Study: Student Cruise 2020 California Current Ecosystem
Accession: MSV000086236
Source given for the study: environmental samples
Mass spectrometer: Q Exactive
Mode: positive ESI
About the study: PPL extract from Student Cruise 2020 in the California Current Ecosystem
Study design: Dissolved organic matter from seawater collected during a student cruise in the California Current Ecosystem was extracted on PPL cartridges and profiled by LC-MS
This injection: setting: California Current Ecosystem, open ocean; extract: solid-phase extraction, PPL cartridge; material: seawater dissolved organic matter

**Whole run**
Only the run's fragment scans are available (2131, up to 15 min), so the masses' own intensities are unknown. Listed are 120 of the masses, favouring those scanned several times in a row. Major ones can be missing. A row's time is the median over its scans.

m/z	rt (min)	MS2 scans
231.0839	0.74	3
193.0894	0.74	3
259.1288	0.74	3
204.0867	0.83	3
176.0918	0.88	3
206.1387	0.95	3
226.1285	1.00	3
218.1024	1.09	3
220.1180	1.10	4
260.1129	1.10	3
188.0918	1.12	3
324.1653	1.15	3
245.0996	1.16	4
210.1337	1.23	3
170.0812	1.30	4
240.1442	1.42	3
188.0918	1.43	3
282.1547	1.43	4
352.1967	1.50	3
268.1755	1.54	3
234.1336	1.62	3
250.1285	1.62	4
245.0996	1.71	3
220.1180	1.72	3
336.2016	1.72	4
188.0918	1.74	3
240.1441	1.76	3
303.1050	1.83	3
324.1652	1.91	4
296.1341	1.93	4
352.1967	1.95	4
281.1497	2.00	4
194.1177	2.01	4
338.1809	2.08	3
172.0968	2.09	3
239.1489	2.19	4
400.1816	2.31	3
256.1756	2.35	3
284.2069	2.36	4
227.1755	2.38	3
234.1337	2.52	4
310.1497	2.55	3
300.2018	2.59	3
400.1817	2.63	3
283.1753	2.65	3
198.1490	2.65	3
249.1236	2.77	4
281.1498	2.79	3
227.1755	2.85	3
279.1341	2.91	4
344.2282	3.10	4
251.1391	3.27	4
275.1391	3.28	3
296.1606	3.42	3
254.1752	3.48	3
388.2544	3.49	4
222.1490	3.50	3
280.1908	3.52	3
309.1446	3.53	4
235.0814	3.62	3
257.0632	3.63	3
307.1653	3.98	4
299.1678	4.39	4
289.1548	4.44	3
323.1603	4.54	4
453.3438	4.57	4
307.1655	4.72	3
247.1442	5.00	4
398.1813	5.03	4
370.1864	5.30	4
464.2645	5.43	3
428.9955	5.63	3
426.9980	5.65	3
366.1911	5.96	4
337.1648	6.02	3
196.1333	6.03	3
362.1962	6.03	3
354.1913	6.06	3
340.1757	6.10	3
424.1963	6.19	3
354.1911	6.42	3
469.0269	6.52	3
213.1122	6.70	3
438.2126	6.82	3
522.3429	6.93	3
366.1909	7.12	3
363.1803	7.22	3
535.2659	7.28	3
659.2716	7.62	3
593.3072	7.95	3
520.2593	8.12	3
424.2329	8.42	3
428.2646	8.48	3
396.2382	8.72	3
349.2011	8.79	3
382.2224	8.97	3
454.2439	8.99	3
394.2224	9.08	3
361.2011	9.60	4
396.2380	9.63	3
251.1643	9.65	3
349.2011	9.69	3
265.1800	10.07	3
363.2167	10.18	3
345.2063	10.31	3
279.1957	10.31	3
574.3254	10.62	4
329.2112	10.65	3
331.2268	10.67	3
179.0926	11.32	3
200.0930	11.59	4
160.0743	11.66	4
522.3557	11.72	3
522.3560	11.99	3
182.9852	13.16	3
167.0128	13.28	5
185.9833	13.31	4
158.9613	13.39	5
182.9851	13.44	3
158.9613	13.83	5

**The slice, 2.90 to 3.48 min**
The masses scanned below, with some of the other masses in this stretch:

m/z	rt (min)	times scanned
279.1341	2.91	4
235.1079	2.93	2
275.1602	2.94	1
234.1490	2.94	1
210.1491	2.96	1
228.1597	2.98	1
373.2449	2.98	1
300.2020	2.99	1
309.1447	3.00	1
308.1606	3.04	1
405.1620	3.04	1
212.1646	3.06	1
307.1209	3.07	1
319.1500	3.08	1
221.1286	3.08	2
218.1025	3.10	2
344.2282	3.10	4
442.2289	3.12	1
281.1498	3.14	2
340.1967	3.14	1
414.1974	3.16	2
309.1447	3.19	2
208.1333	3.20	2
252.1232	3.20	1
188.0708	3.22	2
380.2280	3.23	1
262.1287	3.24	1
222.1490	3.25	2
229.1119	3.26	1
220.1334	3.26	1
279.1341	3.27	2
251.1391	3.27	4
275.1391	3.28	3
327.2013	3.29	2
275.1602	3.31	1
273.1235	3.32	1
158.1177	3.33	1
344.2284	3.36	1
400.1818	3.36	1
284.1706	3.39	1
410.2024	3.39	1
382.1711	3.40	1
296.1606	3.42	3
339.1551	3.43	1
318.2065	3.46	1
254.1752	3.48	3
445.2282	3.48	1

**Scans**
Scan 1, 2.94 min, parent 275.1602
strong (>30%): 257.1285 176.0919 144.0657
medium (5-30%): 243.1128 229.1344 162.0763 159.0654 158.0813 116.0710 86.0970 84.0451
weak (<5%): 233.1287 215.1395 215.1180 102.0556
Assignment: C12H23N2O5+; most likely C12H22N2O5 as [M+H]+. No structure assigned. Confidence 0.96.
Assigned peaks:
84.0451 C4H6NO+ loss of C8H17NO4
86.0970 C5H12N+ loss of C7H11NO5
116.0710 C5H10NO2+ loss of C7H13NO3
144.0657 C6H10NO3+ loss of C6H13NO2
158.0813 C7H12NO3+ loss of C5H11NO2
159.0654 C7H11O4+ loss of C5H12N2O
162.0763 C6H12NO4+ loss of C6H11NO
176.0919 C7H14NO4+ loss of C5H9NO

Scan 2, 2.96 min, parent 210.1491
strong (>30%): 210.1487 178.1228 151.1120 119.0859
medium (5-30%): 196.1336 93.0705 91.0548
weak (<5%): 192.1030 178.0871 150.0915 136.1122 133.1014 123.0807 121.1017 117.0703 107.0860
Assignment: Ion formula C12H20NO2+; adduct and structure open. Confidence 1.00.
Assigned peaks:
91.0548 C7H7+ loss of C5H13NO2
93.0705 C7H9+ loss of C5H11NO2
107.0860 C8H11+ loss of C4H9NO2
119.0859 C9H11+ loss of C3H9NO2
151.1120 C10H15O+ loss of C2H5NO
178.1228 C11H16NO+ loss of CH4O
196.1336 C11H18NO2+ loss of CH2
210.1487 C12H20NO2+ precursor

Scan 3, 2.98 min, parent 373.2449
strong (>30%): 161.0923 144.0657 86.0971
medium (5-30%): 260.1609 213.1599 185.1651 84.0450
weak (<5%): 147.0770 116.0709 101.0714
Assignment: C17H33N4O5+; most likely C17H32N4O5 as [M+H]+. No structure assigned. Confidence 1.00.
Assigned peaks:
84.0450 C4H6NO+
86.0971 C5H12N+
144.0657 C6H10NO3+
161.0923 C6H13N2O3+
185.1651 C10H21N2O+ loss of C7H12N2O4
213.1599 C11H21N2O2+ loss of C6H12N2O3
260.1609 C11H22N3O4+ loss of C6H11NO

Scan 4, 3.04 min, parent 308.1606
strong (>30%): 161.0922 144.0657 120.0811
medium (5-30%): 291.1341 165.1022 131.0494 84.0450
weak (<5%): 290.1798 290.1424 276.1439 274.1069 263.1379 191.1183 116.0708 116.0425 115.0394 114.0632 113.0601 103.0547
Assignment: Level 3: related to the [M+H]+ ion of Phe-Gln, NC(=O)CCC(NC(=O)C(N)Cc1ccccc1)C(=O)O, with +CH2 (+14.0157 Da). Likely C15H21N3O4, observed as [M+H]+. Suggests one more CH2 (methylated form or homolog). The formula is firmer than the structure.
Assigned peaks:
84.0450 C4H6NO+
120.0811 C8H10N+ loss of C7H12N2O4
131.0494 C9H7O+ loss of C6H15N3O3
144.0657 C6H10NO3+ loss of C9H12N2O
161.0922 C6H13N2O3+ loss of C9H9NO
165.1022 C9H13N2O+ loss of C6H9NO3
191.1183 C11H15N2O+ loss of C4H7NO3
291.1341 C15H19N2O4+ loss of NH3

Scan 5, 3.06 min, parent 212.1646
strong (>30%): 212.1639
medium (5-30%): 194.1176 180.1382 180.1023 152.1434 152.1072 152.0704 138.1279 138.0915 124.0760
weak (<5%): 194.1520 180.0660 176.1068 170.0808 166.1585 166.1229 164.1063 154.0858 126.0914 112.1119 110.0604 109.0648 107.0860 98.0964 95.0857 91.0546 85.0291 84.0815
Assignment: Ion formula C12H22NO2+; adduct and structure open. This scan alone may not settle the call. Confidence 0.97.
Assigned peaks:
84.0815 C5H10N+ loss of C7H12O2
85.0291 C4H5O2+ loss of C8H17N
91.0546 C7H7+
95.0857 C7H11+ loss of C5H11NO2
98.0964 C6H12N+ loss of C6H10O2
107.0860 C8H11+ loss of C4H11NO2
109.0648 C7H9O+ loss of C5H13NO
110.0604 C6H8NO+ loss of C6H14O
112.1119 C7H14N+ loss of C5H8O2
124.0760 C7H10NO+ loss of C5H12O
126.0914 C7H12NO+ loss of C5H10O
138.0915 C8H12NO+ loss of C4H10O
138.1279 C9H16N+ loss of C3H6O2
152.1072 C9H14NO+ loss of C3H8O
152.1434 C10H18N+ loss of C2H4O2
166.1229 C10H16NO+ loss of C2H6O
180.1382 C11H18NO+ loss of CH4O
212.1639 C12H22NO2+ precursor

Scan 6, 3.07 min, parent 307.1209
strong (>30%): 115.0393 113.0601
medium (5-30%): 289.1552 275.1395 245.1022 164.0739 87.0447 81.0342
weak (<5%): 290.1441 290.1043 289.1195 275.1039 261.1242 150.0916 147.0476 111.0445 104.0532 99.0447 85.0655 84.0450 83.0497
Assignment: Formula candidates: C13H23O6S+, score 0.75. If right, neutral C13H22O6S, [M+H]+. If C13H23O6S+: assigned ions: 245.1022 C11H17O6+, 147.0476 C6H11O2S+, 115.0393 C5H7O3+, 113.0601 C6H9O2+, 87.0447 C4H7O2+, 81.0342 C5H5O+. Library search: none.

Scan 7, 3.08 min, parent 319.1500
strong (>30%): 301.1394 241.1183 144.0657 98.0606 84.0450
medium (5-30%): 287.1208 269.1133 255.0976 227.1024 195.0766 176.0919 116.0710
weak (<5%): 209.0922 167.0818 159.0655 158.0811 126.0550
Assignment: C13H23N2O7+; most likely C13H22N2O7 as [M+H]+. No structure assigned. Confidence 0.99.
Possible structures for C13H22N2O7 [M+H]+ (probability):
COC(=O)CCC(N)C(=O)NC(CCC(=O)OC)C(=O)OC 27%
COC(=O)CCC(NC(=O)CCC(N)C(=O)OC)C(=O)OC 6%
something else 67%
Assigned peaks:
84.0450 C4H6NO+
98.0606 C5H8NO+
116.0710 C5H10NO2+
144.0657 C6H10NO3+ loss of C7H13NO4
158.0811 C7H12NO3+ loss of C6H11NO4
167.0818 C8H11N2O2+ loss of C5H12O5
176.0919 C7H14NO4+ loss of C6H9NO3
241.1183 C11H17N2O4+ loss of C2H6O3
255.0976 C11H15N2O5+
269.1133 C12H17N2O5+

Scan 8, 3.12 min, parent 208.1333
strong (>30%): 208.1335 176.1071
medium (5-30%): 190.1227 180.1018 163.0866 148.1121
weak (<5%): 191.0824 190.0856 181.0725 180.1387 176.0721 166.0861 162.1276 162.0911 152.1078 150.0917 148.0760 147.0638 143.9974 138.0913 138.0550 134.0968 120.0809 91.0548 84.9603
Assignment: Ion formula C12H18NO2+; adduct and structure open. Confidence 1.00.
Assigned peaks:
134.0968 C9H12N+ loss of C3H6O2
148.1121 C10H14N+ loss of C2H4O2
162.0911 C10H12NO+ loss of C2H6O
162.1276 C11H16N+ loss of CH2O2
176.1071 C11H14NO+ loss of CH4O
180.1018 C10H14NO2+ loss of C2H4
190.1227 C12H16NO+ loss of H2O
208.1335 C12H18NO2+ precursor

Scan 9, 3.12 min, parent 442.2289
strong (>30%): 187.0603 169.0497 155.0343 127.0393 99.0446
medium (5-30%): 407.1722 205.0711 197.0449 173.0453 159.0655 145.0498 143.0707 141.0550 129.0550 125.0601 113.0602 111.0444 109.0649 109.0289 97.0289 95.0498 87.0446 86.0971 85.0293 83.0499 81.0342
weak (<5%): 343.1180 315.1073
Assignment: C18H36NO11+; most likely C18H32O11 as [M+NH4]+. No structure assigned. Confidence 0.84.
Assigned peaks:
81.0342 C5H5O+
83.0499 C5H7O+
85.0293 C4H5O2+
87.0446 C4H7O2+
95.0498 C6H7O+
97.0289 C5H5O2+
99.0446 C5H7O2+
109.0289 C6H5O2+
109.0649 C7H9O+
111.0444 C6H7O2+
113.0602 C6H9O2+
125.0601 C7H9O2+
127.0393 C6H7O3+
129.0550 C6H9O3+
141.0550 C7H9O3+
143.0707 C7H11O3+
145.0498 C6H9O4+
155.0343 C7H7O4+
159.0655 C7H11O4+
169.0497 C8H9O4+
173.0453 C7H9O5+
187.0603 C8H11O5+
197.0449 C9H9O5+
205.0711 C8H13O6+

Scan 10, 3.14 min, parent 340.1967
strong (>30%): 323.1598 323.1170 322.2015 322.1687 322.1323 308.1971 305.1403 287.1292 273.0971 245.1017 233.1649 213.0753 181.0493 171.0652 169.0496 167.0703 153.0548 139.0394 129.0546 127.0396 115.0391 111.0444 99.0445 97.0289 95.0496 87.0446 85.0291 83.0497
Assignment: Small ions: 139.0394 C7H7O3+, 127.0396 C6H7O3+, 115.0391 C5H7O3+, 111.0444 C6H7O2+, 99.0445 C5H7O2+, 97.0289 C5H5O2+, 95.0496 C6H7O+, 87.0446 C4H7O2+, 85.0291 C4H5O2+, 83.0497 C5H7O+. Formula: undetermined. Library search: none.

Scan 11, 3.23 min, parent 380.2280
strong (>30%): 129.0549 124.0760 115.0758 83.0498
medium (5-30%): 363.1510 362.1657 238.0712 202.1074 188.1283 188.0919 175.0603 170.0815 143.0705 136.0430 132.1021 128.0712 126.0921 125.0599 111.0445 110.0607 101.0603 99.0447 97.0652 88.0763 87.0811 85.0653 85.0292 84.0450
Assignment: Formula candidates: C17H34NO8+, score 0.84. If C17H34NO8+: assigned product ions: 202.1074 C9H16NO4+, 188.1283 C9H18NO3+, 188.0919 C8H14NO4+, 175.0603 C7H11O5+, 170.0815 C8H12NO3+, 143.0705 C7H11O3+, 129.0549 C6H9O3+, 125.0599 C7H9O2+, 115.0758 C6H11O2+, 111.0445 C6H7O2+, 101.0603 C5H9O2+, 99.0447 C5H7O2+, 97.0652 C6H9O+, 87.0811 C5H11O+, 85.0653 C5H9O+, 85.0292 C4H5O2+, 83.0498 C5H7O+. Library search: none.

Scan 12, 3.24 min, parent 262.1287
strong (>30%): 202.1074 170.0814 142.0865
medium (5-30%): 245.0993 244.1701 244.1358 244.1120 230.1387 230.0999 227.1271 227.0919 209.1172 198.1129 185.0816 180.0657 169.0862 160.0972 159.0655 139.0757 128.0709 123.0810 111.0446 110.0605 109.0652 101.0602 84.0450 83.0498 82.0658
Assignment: Best ion formula, uncertain: C11H20NO6+. Confidence 0.58.
Assigned peaks:
82.0658 C5H8N+ loss of C6H12O6
83.0498 C5H7O+ loss of C6H13NO5
84.0450 C4H6NO+ loss of C7H14O5
101.0602 C5H9O2+ loss of C6H11NO4
109.0652 C7H9O+ loss of C4H11NO5
110.0605 C6H8NO+ loss of C5H12O5
111.0446 C6H7O2+ loss of C5H13NO4
123.0810 C8H11O+ loss of C3H9NO5
128.0709 C6H10NO2+ loss of C5H10O4
139.0757 C8H11O2+ loss of C3H9NO4
142.0865 C7H12NO2+ loss of C4H8O4
159.0655 C7H11O4+ loss of C4H9NO2
160.0972 C7H14NO3+ loss of C4H6O3
169.0862 C9H13O3+ loss of C2H7NO3
170.0814 C8H12NO3+ loss of C3H8O3
180.0657 C9H10NO3+
185.0816 C9H13O4+ loss of C2H7NO2
198.1129 C10H16NO3+ loss of CH2O2 + H2O
202.1074 C9H16NO4+ loss of C2H4O2
227.0919 C11H15O5+ loss of H2O + NH3

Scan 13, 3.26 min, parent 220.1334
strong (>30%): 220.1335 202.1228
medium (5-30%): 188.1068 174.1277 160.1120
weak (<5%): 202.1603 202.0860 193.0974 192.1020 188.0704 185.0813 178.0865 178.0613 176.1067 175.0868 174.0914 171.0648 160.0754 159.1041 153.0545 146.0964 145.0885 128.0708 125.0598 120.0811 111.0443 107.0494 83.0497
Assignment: C13H18NO2+; most likely C13H17NO2 as [M+H]+. No structure assigned. Confidence 0.82.
Assigned peaks:
111.0443 C6H7O2+ loss of C7H11N
120.0811 C8H10N+ loss of C5H8O2
125.0598 C7H9O2+ loss of C6H9N
128.0708 C6H10NO2+ loss of C7H8
146.0964 C10H12N+ loss of C3H6O2
160.0754 C10H10NO+ loss of C3H8O
160.1120 C11H14N+ loss of C2H4O2
174.1277 C12H16N+ loss of CH2O2
176.1067 C11H14NO+ loss of C2H4O
178.0865 C10H12NO2+ loss of C3H6
188.1068 C12H14NO+ loss of CH4O
202.1228 C13H16NO+ loss of H2O
220.1335 C13H18NO2+ precursor

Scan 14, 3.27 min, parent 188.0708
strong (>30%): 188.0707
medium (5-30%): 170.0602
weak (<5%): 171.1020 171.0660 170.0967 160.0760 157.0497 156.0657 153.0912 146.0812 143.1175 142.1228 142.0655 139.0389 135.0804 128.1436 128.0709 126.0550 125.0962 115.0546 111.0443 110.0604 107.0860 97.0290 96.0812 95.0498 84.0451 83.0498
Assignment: Ion formula C11H10NO2+; adduct and structure open. Confidence 1.00.
Assigned peaks:
84.0451 C4H6NO+ loss of C7H4O
97.0290 C5H5O2+ loss of C6H5N
111.0443 C6H7O2+ loss of C5H3N
115.0546 C9H7+ loss of C2H3NO2
142.0655 C10H8N+ loss of CH2O2
160.0760 C10H10NO+ loss of CO
170.0602 C11H8NO+ loss of H2O
188.0707 C11H10NO2+ precursor

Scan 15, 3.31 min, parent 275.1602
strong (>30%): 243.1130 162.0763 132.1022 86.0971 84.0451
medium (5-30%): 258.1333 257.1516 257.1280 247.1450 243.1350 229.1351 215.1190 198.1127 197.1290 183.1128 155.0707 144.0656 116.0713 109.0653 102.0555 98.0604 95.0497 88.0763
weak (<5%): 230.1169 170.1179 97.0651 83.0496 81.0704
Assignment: C12H23N2O5+; most likely C12H22N2O5 as [M+H]+. No structure assigned. Confidence 0.99.
Assigned peaks:
81.0704 C6H9+ loss of C6H14N2O5
83.0496 C5H7O+ loss of C7H16N2O4
84.0451 C4H6NO+ loss of C8H17NO4
86.0971 C5H12N+ loss of C7H11NO5
88.0763 C4H10NO+ loss of C8H13NO4
95.0497 C6H7O+ loss of C6H16N2O4
97.0651 C6H9O+ loss of C6H14N2O4
98.0604 C5H8NO+ loss of C7H15NO4
102.0555 C4H8NO2+ loss of C8H15NO3
109.0653 C7H9O+ loss of C5H14N2O4
116.0713 C5H10NO2+ loss of C7H13NO3
132.1022 C6H14NO2+ loss of C6H9NO3
144.0656 C6H10NO3+ loss of C6H13NO2
155.0707 C8H11O3+ loss of C4H12N2O2
162.0763 C6H12NO4+ loss of C6H11NO
170.1179 C9H16NO2+ loss of C3H7NO3
183.1128 C9H15N2O2+ loss of C3H8O3
197.1290 C10H17N2O2+ loss of C2H6O3
198.1127 C10H16NO3+ loss of C2H7NO2
243.1350 C11H19N2O4+ loss of CH4O

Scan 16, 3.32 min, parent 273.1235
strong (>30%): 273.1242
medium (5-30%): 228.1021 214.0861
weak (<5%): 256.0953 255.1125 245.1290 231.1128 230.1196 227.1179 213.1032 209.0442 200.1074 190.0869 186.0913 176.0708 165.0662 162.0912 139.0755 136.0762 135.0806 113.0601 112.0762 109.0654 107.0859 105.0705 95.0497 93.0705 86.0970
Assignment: Ion formula C15H17N2O3+; adduct and structure open. Confidence 1.00.
Assigned peaks:
86.0970 C5H12N+ loss of C10H5NO3
93.0705 C7H9+ loss of C8H8N2O3
95.0497 C6H7O+ loss of C9H10N2O2
105.0705 C8H9+ loss of C7H8N2O3
107.0859 C8H11+ loss of C7H6N2O3
109.0654 C7H9O+ loss of C8H8N2O2
112.0762 C6H10NO+ loss of C9H7NO2
113.0601 C6H9O2+ loss of C9H8N2O
135.0806 C9H11O+ loss of C6H6N2O2
136.0762 C8H10NO+ loss of C7H7NO2
139.0755 C8H11O2+ loss of C7H6N2O
162.0912 C10H12NO+ loss of C5H5NO2
165.0662 C8H9N2O2+ loss of C7H8O
176.0708 C10H10NO2+ loss of C5H7NO
186.0913 C12H12NO+ loss of C3H5NO2
190.0869 C11H12NO2+ loss of C4H5NO
200.1074 C13H14NO+ loss of C2H3NO2
213.1032 C13H13N2O+ loss of C2H4O2
214.0861 C13H12NO2+ loss of C2H5NO
227.1179 C14H15N2O+ loss of CH2O2
228.1021 C14H14NO2+ loss of CH3NO
231.1128 C13H15N2O2+ loss of C2H2O
245.1290 C14H17N2O2+ loss of CO
273.1242 C15H17N2O3+ precursor

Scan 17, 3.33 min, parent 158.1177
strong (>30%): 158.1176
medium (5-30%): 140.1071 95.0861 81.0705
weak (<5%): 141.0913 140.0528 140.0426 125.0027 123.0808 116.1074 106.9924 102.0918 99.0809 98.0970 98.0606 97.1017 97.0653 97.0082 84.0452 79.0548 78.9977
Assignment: Ion formula C8H16NO2+; adduct and structure open. Confidence 1.00.
Assigned peaks:
79.0548 C6H7+
81.0705 C6H9+ loss of C2H7NO2
84.0452 C4H6NO+ loss of C4H10O
95.0861 C7H11+ loss of CH5NO2
97.1017 C7H13+ loss of CH3NO2
98.0606 C5H8NO+ loss of C3H8O
98.0970 C6H12N+ loss of C2H4O2
99.0809 C6H11O+ loss of C2H5NO
102.0918 C5H12NO+ loss of C3H4O
116.1074 C6H14NO+ loss of C2H2O
123.0808 C8H11O+ loss of H2O + NH3
140.1071 C8H14NO+ loss of H2O
141.0913 C8H13O2+ loss of NH3
158.1176 C8H16NO2+ precursor

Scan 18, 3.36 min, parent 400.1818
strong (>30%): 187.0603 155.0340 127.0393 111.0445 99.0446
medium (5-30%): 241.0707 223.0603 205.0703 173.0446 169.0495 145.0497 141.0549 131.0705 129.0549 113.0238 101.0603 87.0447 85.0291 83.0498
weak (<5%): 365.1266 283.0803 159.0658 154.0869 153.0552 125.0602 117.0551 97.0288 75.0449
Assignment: C15H30NO11+; most likely C15H26O11 as [M+NH4]+. No structure assigned. Confidence 0.94.
Assigned peaks:
75.0449 C3H7O2+
83.0498 C5H7O+
85.0291 C4H5O2+
87.0447 C4H7O2+
99.0446 C5H7O2+
101.0603 C5H9O2+
111.0445 C6H7O2+
113.0238 C5H5O3+
125.0602 C7H9O2+
127.0393 C6H7O3+
129.0549 C6H9O3+
131.0705 C6H11O3+
141.0549 C7H9O3+
145.0497 C6H9O4+
155.0340 C7H7O4+
169.0495 C8H9O4+
173.0446 C7H9O5+
187.0603 C8H11O5+

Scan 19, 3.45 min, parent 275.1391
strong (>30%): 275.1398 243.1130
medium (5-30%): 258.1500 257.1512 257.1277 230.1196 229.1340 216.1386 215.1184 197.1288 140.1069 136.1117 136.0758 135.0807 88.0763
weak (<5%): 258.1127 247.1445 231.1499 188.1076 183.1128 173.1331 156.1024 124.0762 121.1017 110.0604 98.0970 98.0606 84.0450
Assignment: Ion formula C15H19N2O3+; adduct and structure open. Confidence 0.99.
Assigned peaks:
84.0450 C4H6NO+ loss of C11H13NO2
88.0763 C4H10NO+ loss of C11H9NO2
98.0606 C5H8NO+ loss of C10H11NO2
98.0970 C6H12N+ loss of C9H7NO3
110.0604 C6H8NO+ loss of C9H11NO2
121.1017 C9H13+ loss of C6H6N2O3
135.0807 C9H11O+ loss of C6H8N2O2
136.0758 C8H10NO+ loss of C7H9NO2
136.1117 C9H14N+ loss of C6H5NO3
140.1069 C8H14NO+ loss of C7H5NO2
183.1128 C9H15N2O2+ loss of C6H4O
215.1184 C13H15N2O+ loss of C2H4O2
216.1386 C14H18NO+ loss of CHNO2
229.1340 C14H17N2O+ loss of CH2O2
243.1130 C14H15N2O2+ loss of CH4O
258.1127 C15H16NO3+ loss of NH3
275.1398 C15H19N2O3+ precursor

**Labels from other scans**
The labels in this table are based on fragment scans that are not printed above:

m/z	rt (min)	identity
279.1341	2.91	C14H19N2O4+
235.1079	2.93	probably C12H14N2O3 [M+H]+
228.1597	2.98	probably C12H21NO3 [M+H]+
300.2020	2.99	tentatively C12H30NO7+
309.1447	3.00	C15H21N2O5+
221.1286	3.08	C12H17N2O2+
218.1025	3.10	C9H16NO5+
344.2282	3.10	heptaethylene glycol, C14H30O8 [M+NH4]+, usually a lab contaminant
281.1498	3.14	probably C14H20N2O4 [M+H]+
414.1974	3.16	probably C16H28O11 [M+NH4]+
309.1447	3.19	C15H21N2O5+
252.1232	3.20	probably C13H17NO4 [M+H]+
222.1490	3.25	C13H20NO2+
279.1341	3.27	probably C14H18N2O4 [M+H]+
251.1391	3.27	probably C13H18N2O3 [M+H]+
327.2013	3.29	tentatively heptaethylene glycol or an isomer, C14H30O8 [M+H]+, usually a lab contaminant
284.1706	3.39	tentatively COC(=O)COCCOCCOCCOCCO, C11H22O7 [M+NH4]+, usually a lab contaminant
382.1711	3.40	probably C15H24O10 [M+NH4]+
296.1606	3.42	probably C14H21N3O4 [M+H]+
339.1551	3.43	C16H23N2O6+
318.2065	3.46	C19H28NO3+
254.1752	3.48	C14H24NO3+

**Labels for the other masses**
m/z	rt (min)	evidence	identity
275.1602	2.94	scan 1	probably C12H22N2O5 [M+H]+
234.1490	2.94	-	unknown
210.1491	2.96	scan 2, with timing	probably [M+H-H2O]+ of the molecule that gives 228.1597 (C12H21NO3)
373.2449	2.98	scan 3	probably C17H32N4O5 [M+H]+
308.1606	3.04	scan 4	probably C15H21N3O4 [M+H]+
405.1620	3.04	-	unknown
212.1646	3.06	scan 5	probably C12H22NO2+
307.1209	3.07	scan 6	unknown
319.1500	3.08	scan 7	probably C13H22N2O7 [M+H]+
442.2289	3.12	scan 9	probably C18H32O11 [M+NH4]+
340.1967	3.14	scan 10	unknown
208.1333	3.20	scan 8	C12H18NO2+
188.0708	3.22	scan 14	C11H10NO2+
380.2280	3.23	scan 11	unknown
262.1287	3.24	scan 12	tentatively C11H20NO6+
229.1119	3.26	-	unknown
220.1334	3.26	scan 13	probably C13H17NO2 [M+H]+
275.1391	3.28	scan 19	C15H19N2O3+
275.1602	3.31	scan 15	probably C12H22N2O5 [M+H]+
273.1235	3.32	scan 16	C15H17N2O3+
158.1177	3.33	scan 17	C8H16NO2+
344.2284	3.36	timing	probably [M+NH4]+ of the molecule that gives 327.2013 (tentatively heptaethylene glycol or an isomer), usually a lab contaminant
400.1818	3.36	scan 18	probably C15H26O11 [M+NH4]+
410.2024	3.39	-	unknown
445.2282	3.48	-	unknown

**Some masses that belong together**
- At 2.98 min, 2 masses probably come from one molecule, C12H21NO3: 228.1597 [M+H]+ and 210.1491 [M+H-H2O]+.
- At 3.29 min, 2 masses probably come from one molecule, tentatively heptaethylene glycol or an isomer (C14H30O8), usually a lab contaminant: 327.2013 [M+H]+ and 344.2284 [M+NH4]+.